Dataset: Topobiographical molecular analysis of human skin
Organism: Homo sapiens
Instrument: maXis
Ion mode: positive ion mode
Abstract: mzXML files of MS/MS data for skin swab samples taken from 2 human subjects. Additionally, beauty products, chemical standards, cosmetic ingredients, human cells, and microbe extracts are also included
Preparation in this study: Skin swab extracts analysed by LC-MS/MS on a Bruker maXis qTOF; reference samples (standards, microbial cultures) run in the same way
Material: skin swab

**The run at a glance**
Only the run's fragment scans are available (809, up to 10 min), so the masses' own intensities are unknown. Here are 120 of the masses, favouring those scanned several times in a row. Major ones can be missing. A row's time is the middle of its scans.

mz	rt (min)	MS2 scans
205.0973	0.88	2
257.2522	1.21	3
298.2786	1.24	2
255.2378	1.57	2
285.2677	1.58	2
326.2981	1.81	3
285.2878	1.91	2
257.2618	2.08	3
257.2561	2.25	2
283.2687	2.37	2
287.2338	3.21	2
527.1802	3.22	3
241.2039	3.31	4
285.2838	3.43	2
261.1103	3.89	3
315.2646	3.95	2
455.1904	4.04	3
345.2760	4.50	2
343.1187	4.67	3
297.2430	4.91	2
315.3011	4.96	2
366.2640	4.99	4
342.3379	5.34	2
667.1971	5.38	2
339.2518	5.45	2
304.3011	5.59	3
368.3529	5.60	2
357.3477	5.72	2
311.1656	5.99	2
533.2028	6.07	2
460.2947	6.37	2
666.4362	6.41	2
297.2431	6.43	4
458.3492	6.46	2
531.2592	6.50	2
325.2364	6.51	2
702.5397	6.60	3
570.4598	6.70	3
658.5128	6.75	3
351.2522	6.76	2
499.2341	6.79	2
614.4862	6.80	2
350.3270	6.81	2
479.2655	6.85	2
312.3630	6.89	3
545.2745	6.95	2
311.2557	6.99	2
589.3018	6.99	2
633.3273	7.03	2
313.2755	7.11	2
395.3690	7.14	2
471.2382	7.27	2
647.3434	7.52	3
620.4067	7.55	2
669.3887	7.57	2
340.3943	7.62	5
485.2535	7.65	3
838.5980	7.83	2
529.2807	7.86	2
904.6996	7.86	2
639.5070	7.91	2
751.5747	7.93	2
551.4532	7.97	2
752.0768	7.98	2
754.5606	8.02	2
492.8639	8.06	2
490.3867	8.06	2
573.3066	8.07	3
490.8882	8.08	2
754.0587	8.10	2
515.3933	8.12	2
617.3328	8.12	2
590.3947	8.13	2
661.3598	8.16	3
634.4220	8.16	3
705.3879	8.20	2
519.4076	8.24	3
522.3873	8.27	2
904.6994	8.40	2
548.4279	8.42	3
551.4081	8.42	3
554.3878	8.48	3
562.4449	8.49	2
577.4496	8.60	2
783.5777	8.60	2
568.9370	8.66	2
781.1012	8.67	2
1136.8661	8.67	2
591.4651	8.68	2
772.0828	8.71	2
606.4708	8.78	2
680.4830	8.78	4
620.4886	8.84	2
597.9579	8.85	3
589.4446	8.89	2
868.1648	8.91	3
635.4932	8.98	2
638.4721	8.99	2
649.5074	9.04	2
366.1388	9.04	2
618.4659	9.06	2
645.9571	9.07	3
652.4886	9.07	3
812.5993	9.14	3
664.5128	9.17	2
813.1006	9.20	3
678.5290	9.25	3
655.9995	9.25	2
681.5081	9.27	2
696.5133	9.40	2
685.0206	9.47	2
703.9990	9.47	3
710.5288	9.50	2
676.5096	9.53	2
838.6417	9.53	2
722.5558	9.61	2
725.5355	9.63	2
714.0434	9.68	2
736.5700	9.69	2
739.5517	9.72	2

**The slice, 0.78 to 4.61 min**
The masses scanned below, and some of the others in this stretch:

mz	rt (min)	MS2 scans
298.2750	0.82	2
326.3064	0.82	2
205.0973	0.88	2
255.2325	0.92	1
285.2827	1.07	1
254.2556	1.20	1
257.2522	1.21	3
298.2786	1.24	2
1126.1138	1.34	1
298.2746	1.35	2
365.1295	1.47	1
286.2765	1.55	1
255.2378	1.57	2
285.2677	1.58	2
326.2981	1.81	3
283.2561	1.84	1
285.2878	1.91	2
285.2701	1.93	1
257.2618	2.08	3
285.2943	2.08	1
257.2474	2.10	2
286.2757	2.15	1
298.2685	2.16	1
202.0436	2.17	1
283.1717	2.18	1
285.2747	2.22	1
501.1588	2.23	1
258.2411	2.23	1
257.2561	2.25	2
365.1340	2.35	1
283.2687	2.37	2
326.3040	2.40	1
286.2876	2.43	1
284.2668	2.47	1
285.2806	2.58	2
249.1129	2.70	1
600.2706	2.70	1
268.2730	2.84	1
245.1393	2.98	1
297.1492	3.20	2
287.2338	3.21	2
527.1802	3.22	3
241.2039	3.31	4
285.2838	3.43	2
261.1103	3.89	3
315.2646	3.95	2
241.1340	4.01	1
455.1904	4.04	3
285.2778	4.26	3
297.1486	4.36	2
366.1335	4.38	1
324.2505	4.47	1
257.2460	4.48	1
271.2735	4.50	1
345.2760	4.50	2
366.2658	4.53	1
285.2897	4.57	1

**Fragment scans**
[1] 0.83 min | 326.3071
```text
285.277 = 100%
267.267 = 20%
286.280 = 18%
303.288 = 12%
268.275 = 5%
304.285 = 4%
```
Composition C20H40NO2+; not identified further. Estimated probability 0.95.
Annotated peaks:
- m/z 267.267 C18H35O+ (C2H5NO lost)
- m/z 285.277 C18H37O2+ (C2H3N lost)

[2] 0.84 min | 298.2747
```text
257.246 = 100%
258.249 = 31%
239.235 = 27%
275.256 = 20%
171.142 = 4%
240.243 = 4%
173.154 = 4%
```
Composition C18H36NO2+; not identified further. Estimated probability 0.95.
Annotated peaks:
- m/z 173.154 C10H21O2+ (C8H15N lost)
- m/z 239.235 C16H31O+ (C2H5NO lost)
- m/z 257.246 C16H33O2+ (C2H3N lost)

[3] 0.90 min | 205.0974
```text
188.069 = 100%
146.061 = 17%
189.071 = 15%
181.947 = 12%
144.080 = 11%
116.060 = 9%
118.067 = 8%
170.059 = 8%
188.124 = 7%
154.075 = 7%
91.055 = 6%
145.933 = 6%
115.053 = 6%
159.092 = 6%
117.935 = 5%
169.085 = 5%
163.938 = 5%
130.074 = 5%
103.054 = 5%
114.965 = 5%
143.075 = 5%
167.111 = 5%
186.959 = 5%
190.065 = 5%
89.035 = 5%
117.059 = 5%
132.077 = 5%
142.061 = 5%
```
Composition C11H13N2O2+; not identified further. Estimated probability 1.00.
Annotated peaks:
- m/z 89.035 C2H5N2O2+ (C9H8 lost)
- m/z 91.055 C7H7+ (C4H6N2O2 lost)
- m/z 103.054 C8H7+ (C3H6N2O2 lost)
- m/z 115.053 C9H7+ (C2H6N2O2 lost)
- m/z 144.080 C10H10N+ (CH3NO2 lost)
- m/z 146.061 C9H8NO+ (C2H5NO lost)
- m/z 159.092 C10H11N2+ (CH2O2 lost)
- m/z 170.059 C11H8NO+ (H2O + NH3 lost)
- m/z 188.069 C11H10NO2+ (NH3 lost)
Chance of each structure for C11H12N2O2 [M+H]+:
- Tryptophan, NC(Cc1c[nH]c2ccccc12)C(=O)O (0.10)
- none of these (0.90)

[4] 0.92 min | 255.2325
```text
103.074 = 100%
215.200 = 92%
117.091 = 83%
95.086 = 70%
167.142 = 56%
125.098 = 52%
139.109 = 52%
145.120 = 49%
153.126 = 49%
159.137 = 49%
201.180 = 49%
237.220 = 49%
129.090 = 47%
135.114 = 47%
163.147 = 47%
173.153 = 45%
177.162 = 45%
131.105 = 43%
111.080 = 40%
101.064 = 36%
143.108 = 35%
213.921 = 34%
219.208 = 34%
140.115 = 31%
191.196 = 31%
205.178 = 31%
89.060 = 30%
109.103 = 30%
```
Composition C16H31O2+; not identified further. Estimated probability 0.98.
Annotated peaks:
- m/z 95.086 C7H11+ (C9H20O2 lost)
- m/z 103.074 C5H11O2+ (C11H20 lost)
- m/z 111.080 C7H11O+ (C9H20O lost)
- m/z 117.091 C6H13O2+ (C10H18 lost)
- m/z 129.090 C7H13O2+ (C9H18 lost)
- m/z 131.105 C7H15O2+ (C9H16 lost)
- m/z 145.120 C8H17O2+ (C8H14 lost)
- m/z 153.126 C10H17O+ (C6H14O lost)
- m/z 159.137 C9H19O2+ (C7H12 lost)
- m/z 167.142 C11H19O+ (C5H12O lost)
- m/z 173.153 C10H21O2+ (C6H10 lost)
- m/z 177.162 C13H21+
- m/z 215.200 C13H27O2+ (C3H4 lost)
- m/z 219.208 C16H27+ (2 H2O lost)
- m/z 237.220 C16H29O+ (H2O lost)

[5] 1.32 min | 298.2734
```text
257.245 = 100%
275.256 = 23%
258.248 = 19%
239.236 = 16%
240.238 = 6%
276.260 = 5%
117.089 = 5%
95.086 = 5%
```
Composition C18H36NO2+; not identified further. Estimated probability 0.95.
Annotated peaks:
- m/z 95.086 C7H11+
- m/z 117.089 C6H13O2+ (C12H23N lost)
- m/z 239.236 C16H31O+ (C2H5NO lost)
- m/z 257.245 C16H33O2+ (C2H3N lost)

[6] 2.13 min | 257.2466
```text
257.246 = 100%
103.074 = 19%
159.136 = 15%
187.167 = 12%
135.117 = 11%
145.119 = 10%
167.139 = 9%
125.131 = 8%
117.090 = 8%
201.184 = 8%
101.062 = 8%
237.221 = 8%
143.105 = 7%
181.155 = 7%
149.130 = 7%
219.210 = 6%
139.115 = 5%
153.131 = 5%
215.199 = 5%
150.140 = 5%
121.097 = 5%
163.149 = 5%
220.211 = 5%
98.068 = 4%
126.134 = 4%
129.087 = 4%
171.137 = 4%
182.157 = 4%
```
Tentative composition C16H33O2+.

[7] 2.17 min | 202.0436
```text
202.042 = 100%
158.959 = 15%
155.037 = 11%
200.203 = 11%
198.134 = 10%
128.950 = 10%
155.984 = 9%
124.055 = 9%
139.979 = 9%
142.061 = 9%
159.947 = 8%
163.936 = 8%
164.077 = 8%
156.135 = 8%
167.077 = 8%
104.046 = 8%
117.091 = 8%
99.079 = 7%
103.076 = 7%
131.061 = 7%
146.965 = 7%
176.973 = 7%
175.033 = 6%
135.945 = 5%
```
Tentative composition C10H8N3S+.

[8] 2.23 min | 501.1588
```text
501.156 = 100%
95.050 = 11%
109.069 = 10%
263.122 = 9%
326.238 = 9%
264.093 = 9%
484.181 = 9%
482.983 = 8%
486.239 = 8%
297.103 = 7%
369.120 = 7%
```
Tentative composition C20H30NaO13+. This ion alone may not settle the call.

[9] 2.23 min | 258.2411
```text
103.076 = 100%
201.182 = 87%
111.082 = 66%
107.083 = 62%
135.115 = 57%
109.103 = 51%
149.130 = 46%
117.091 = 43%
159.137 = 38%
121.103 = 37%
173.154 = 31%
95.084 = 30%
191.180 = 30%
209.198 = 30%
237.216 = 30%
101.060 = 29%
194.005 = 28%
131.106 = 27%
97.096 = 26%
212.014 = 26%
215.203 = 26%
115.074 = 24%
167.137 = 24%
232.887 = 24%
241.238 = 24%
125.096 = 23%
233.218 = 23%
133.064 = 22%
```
Tentative composition C15H32NO2+. Estimated probability 0.83.
Annotated peaks:
- m/z 95.084 C7H11+
- m/z 101.060 C5H9O2+ (C10H23N lost)
- m/z 103.076 C5H11O2+ (C10H21N lost)
- m/z 107.083 C8H11+
- m/z 115.074 C6H11O2+ (C9H21N lost)
- m/z 117.091 C6H13O2+ (C9H19N lost)
- m/z 125.096 C8H13O+
- m/z 131.106 C7H15O2+ (C8H17N lost)
- m/z 135.115 C10H15+
- m/z 159.137 C9H19O2+ (C6H13N lost)
- m/z 173.154 C10H21O2+ (C5H11N lost)
- m/z 191.180 C14H23+
- m/z 201.182 C12H25O2+ (C3H7N lost)

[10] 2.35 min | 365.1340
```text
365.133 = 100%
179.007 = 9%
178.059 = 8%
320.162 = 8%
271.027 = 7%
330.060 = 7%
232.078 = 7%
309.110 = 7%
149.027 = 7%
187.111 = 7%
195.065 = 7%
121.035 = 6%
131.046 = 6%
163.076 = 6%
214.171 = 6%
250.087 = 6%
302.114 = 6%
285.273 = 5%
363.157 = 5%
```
Tentative composition C20H22NaO5+. This ion alone may not settle the call.

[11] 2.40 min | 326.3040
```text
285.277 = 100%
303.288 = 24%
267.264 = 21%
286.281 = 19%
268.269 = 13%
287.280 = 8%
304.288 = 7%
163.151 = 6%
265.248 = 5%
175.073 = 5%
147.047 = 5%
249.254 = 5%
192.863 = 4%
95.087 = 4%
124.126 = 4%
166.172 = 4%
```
Tentative composition C20H40NO2+. A better scan would help confirm this. Estimated probability 0.83.
Annotated peaks:
- m/z 95.087 C7H11+
- m/z 249.254 C18H33+ (C2H7NO2 lost)
- m/z 265.248 C18H33O+ (C2H7NO lost)
- m/z 267.264 C18H35O+ (C2H5NO lost)
- m/z 285.277 C18H37O2+ (C2H3N lost)

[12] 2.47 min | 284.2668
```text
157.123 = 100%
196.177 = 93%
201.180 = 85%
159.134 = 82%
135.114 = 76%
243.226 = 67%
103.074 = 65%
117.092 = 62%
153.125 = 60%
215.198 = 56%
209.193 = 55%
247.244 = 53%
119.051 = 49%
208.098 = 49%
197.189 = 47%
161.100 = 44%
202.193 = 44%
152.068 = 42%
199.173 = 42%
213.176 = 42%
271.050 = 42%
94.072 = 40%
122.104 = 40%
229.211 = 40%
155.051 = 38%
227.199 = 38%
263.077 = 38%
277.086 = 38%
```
Tentative composition C18H35O2+. What was isolated is the M+1 isotope of that ion.

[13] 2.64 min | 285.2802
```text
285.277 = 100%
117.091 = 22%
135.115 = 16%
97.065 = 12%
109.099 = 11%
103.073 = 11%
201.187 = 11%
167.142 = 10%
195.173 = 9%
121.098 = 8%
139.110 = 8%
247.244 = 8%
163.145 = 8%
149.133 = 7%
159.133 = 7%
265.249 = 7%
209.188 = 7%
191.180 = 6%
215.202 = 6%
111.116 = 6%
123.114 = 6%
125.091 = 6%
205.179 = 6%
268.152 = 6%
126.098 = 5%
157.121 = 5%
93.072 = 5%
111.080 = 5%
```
Tentative composition C18H37O2+.

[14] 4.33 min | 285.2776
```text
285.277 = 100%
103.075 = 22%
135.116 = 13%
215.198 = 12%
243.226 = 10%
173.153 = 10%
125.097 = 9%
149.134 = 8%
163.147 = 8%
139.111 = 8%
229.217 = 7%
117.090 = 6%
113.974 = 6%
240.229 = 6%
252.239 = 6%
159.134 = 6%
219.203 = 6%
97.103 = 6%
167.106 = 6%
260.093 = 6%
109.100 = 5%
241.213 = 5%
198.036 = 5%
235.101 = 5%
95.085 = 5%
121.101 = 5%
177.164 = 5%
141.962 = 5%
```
Tentative composition C18H37O2+. A better scan would help confirm this.

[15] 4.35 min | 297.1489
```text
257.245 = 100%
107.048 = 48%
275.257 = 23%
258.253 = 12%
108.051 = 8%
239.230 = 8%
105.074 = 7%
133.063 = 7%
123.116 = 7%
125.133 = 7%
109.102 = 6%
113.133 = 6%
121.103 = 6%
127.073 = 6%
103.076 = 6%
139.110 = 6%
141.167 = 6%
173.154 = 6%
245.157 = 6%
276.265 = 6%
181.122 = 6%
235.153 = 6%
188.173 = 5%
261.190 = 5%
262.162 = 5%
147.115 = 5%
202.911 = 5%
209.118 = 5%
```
Tentative composition C19H21O3+. A better scan would help confirm this. Much of the strong signal is not assigned to this ion.

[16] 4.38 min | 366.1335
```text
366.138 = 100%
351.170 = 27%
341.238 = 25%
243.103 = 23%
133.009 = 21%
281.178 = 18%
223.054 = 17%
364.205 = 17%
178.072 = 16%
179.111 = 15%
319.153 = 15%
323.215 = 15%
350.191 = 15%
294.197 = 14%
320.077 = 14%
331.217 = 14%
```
Tentative composition C19H21NNaO5+. This ion alone may not settle the call.

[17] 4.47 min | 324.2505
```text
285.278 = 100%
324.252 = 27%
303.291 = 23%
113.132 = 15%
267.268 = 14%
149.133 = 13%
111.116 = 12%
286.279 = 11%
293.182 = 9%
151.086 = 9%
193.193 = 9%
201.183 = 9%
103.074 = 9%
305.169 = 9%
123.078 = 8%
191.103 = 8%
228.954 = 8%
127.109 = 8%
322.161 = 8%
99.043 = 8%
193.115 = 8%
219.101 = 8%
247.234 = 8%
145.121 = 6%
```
Tentative composition C17H35NNaO3+. This ion alone may not settle the call. Much of the strong signal is not assigned to this ion.

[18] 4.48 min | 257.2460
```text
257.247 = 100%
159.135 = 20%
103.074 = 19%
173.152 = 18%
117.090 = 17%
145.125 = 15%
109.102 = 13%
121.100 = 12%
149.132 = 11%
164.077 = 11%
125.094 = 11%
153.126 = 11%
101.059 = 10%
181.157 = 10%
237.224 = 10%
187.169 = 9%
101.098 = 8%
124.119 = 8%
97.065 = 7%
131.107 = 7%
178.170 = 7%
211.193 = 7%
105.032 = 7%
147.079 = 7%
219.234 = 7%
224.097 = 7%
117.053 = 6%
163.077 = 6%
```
Tentative composition C16H33O2+.

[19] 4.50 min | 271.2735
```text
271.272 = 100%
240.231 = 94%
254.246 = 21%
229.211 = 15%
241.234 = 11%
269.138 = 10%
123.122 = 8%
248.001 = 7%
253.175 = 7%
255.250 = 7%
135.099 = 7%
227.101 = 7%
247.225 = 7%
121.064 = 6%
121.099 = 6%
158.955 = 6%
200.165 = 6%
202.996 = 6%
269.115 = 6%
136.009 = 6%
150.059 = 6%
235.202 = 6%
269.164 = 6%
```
Tentatively putrescine-C12:0, CCCCCCCCCCCC(=O)NCCCCN or a related isomer (C16H34N2O, [M+H]+). Estimated probability 0.53.
Annotated peaks:
- m/z 121.099 C9H13+
- m/z 240.231 C15H30NO+ (CH5N lost)
- m/z 254.246 C16H32NO+ (NH3 lost)
- m/z 271.272 C16H35N2O+ (precursor)

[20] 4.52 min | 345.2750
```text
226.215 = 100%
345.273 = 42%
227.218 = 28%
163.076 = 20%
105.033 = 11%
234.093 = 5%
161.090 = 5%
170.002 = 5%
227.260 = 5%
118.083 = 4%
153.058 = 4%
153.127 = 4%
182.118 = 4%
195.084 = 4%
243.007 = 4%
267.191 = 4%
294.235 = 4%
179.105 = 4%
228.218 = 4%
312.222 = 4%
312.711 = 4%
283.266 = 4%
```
Likely CCCCCCCCCCCC(=O)NCCN(CCO)CC(=O)O or a close isomer (C18H36N2O4, [M+H]+). Estimated probability 0.73.
Annotated peaks:
- m/z 105.033 C7H5O+
- m/z 153.127 C10H17O+ (C8H20N2O3 lost)
- m/z 161.090 C6H13N2O3+ (C12H24O lost)
- m/z 163.076 C10H11O2+
- m/z 179.105 C11H15O2+
- m/z 182.118 C10H16NO2+
- m/z 226.215 C14H28NO+ (C4H9NO3 lost)
- m/z 267.191 C16H27O3+
- m/z 345.273 C18H37N2O4+ (precursor)

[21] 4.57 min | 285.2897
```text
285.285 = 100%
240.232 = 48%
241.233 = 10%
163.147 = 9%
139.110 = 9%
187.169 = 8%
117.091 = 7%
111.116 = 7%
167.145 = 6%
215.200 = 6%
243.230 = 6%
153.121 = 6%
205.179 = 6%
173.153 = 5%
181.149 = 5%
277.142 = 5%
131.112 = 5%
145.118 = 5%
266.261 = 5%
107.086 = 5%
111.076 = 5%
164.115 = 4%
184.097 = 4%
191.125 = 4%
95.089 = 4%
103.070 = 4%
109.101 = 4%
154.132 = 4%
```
Tentative composition C17H37N2O+. A better scan would help confirm this.

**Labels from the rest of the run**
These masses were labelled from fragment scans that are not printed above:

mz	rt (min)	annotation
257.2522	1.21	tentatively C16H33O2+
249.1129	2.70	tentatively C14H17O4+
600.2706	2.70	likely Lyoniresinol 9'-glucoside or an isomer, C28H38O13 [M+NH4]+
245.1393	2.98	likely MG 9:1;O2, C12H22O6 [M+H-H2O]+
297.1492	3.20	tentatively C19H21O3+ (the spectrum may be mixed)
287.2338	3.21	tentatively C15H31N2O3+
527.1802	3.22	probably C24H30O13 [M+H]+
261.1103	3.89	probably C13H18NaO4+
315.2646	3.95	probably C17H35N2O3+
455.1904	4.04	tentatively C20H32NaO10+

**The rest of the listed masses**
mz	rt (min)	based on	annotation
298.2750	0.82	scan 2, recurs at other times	C18H36NO2+ (perhaps background, or a peak's tail)
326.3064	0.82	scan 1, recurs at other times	C20H40NO2+ (perhaps background, or a peak's tail)
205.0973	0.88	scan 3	C11H13N2O2+
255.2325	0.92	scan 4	C16H31O2+
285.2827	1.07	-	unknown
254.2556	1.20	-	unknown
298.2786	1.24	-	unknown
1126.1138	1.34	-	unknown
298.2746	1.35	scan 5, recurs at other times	C18H36NO2+ (perhaps background, or a peak's tail)
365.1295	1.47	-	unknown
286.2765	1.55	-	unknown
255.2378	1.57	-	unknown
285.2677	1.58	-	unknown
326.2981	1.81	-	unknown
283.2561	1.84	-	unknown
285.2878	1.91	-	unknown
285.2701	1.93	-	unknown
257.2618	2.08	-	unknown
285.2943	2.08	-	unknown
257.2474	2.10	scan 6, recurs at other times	tentatively C16H33O2+ (perhaps background, or a peak's tail)
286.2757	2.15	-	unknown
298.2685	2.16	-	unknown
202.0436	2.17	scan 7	tentatively C10H8N3S+
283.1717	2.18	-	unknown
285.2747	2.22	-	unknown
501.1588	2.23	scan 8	tentatively C20H30NaO13+
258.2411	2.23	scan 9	tentatively C15H32NO2+
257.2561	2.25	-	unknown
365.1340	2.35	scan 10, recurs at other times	tentatively C20H22NaO5+ (perhaps background, or a peak's tail)
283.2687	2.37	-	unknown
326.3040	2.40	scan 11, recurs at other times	tentatively C20H40NO2+ (perhaps background, or a peak's tail)
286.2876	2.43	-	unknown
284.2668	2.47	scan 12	perhaps an isotope peak of C18H35O2+
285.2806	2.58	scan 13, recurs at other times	tentatively C18H37O2+ (perhaps background, or a peak's tail)
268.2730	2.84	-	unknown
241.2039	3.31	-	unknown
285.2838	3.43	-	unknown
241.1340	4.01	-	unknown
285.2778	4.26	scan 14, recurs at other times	tentatively C18H37O2+ (perhaps background, or a peak's tail)
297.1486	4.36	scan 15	tentatively C19H21O3+ (the spectrum may be mixed)
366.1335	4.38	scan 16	tentatively C19H21NNaO5+
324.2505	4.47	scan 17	tentatively C17H35NNaO3+ (the spectrum may be mixed)
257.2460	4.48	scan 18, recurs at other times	tentatively C16H33O2+ (perhaps background, or a peak's tail)
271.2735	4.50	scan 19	tentatively putrescine-C12:0 or an isomer, C16H34N2O [M+H]+
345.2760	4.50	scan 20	likely CCCCCCCCCCCC(=O)NCCN(CCO)CC(=O)O or an isomer, C18H36N2O4 [M+H]+, usually a lab contaminant
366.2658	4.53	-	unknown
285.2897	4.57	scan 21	tentatively C17H37N2O+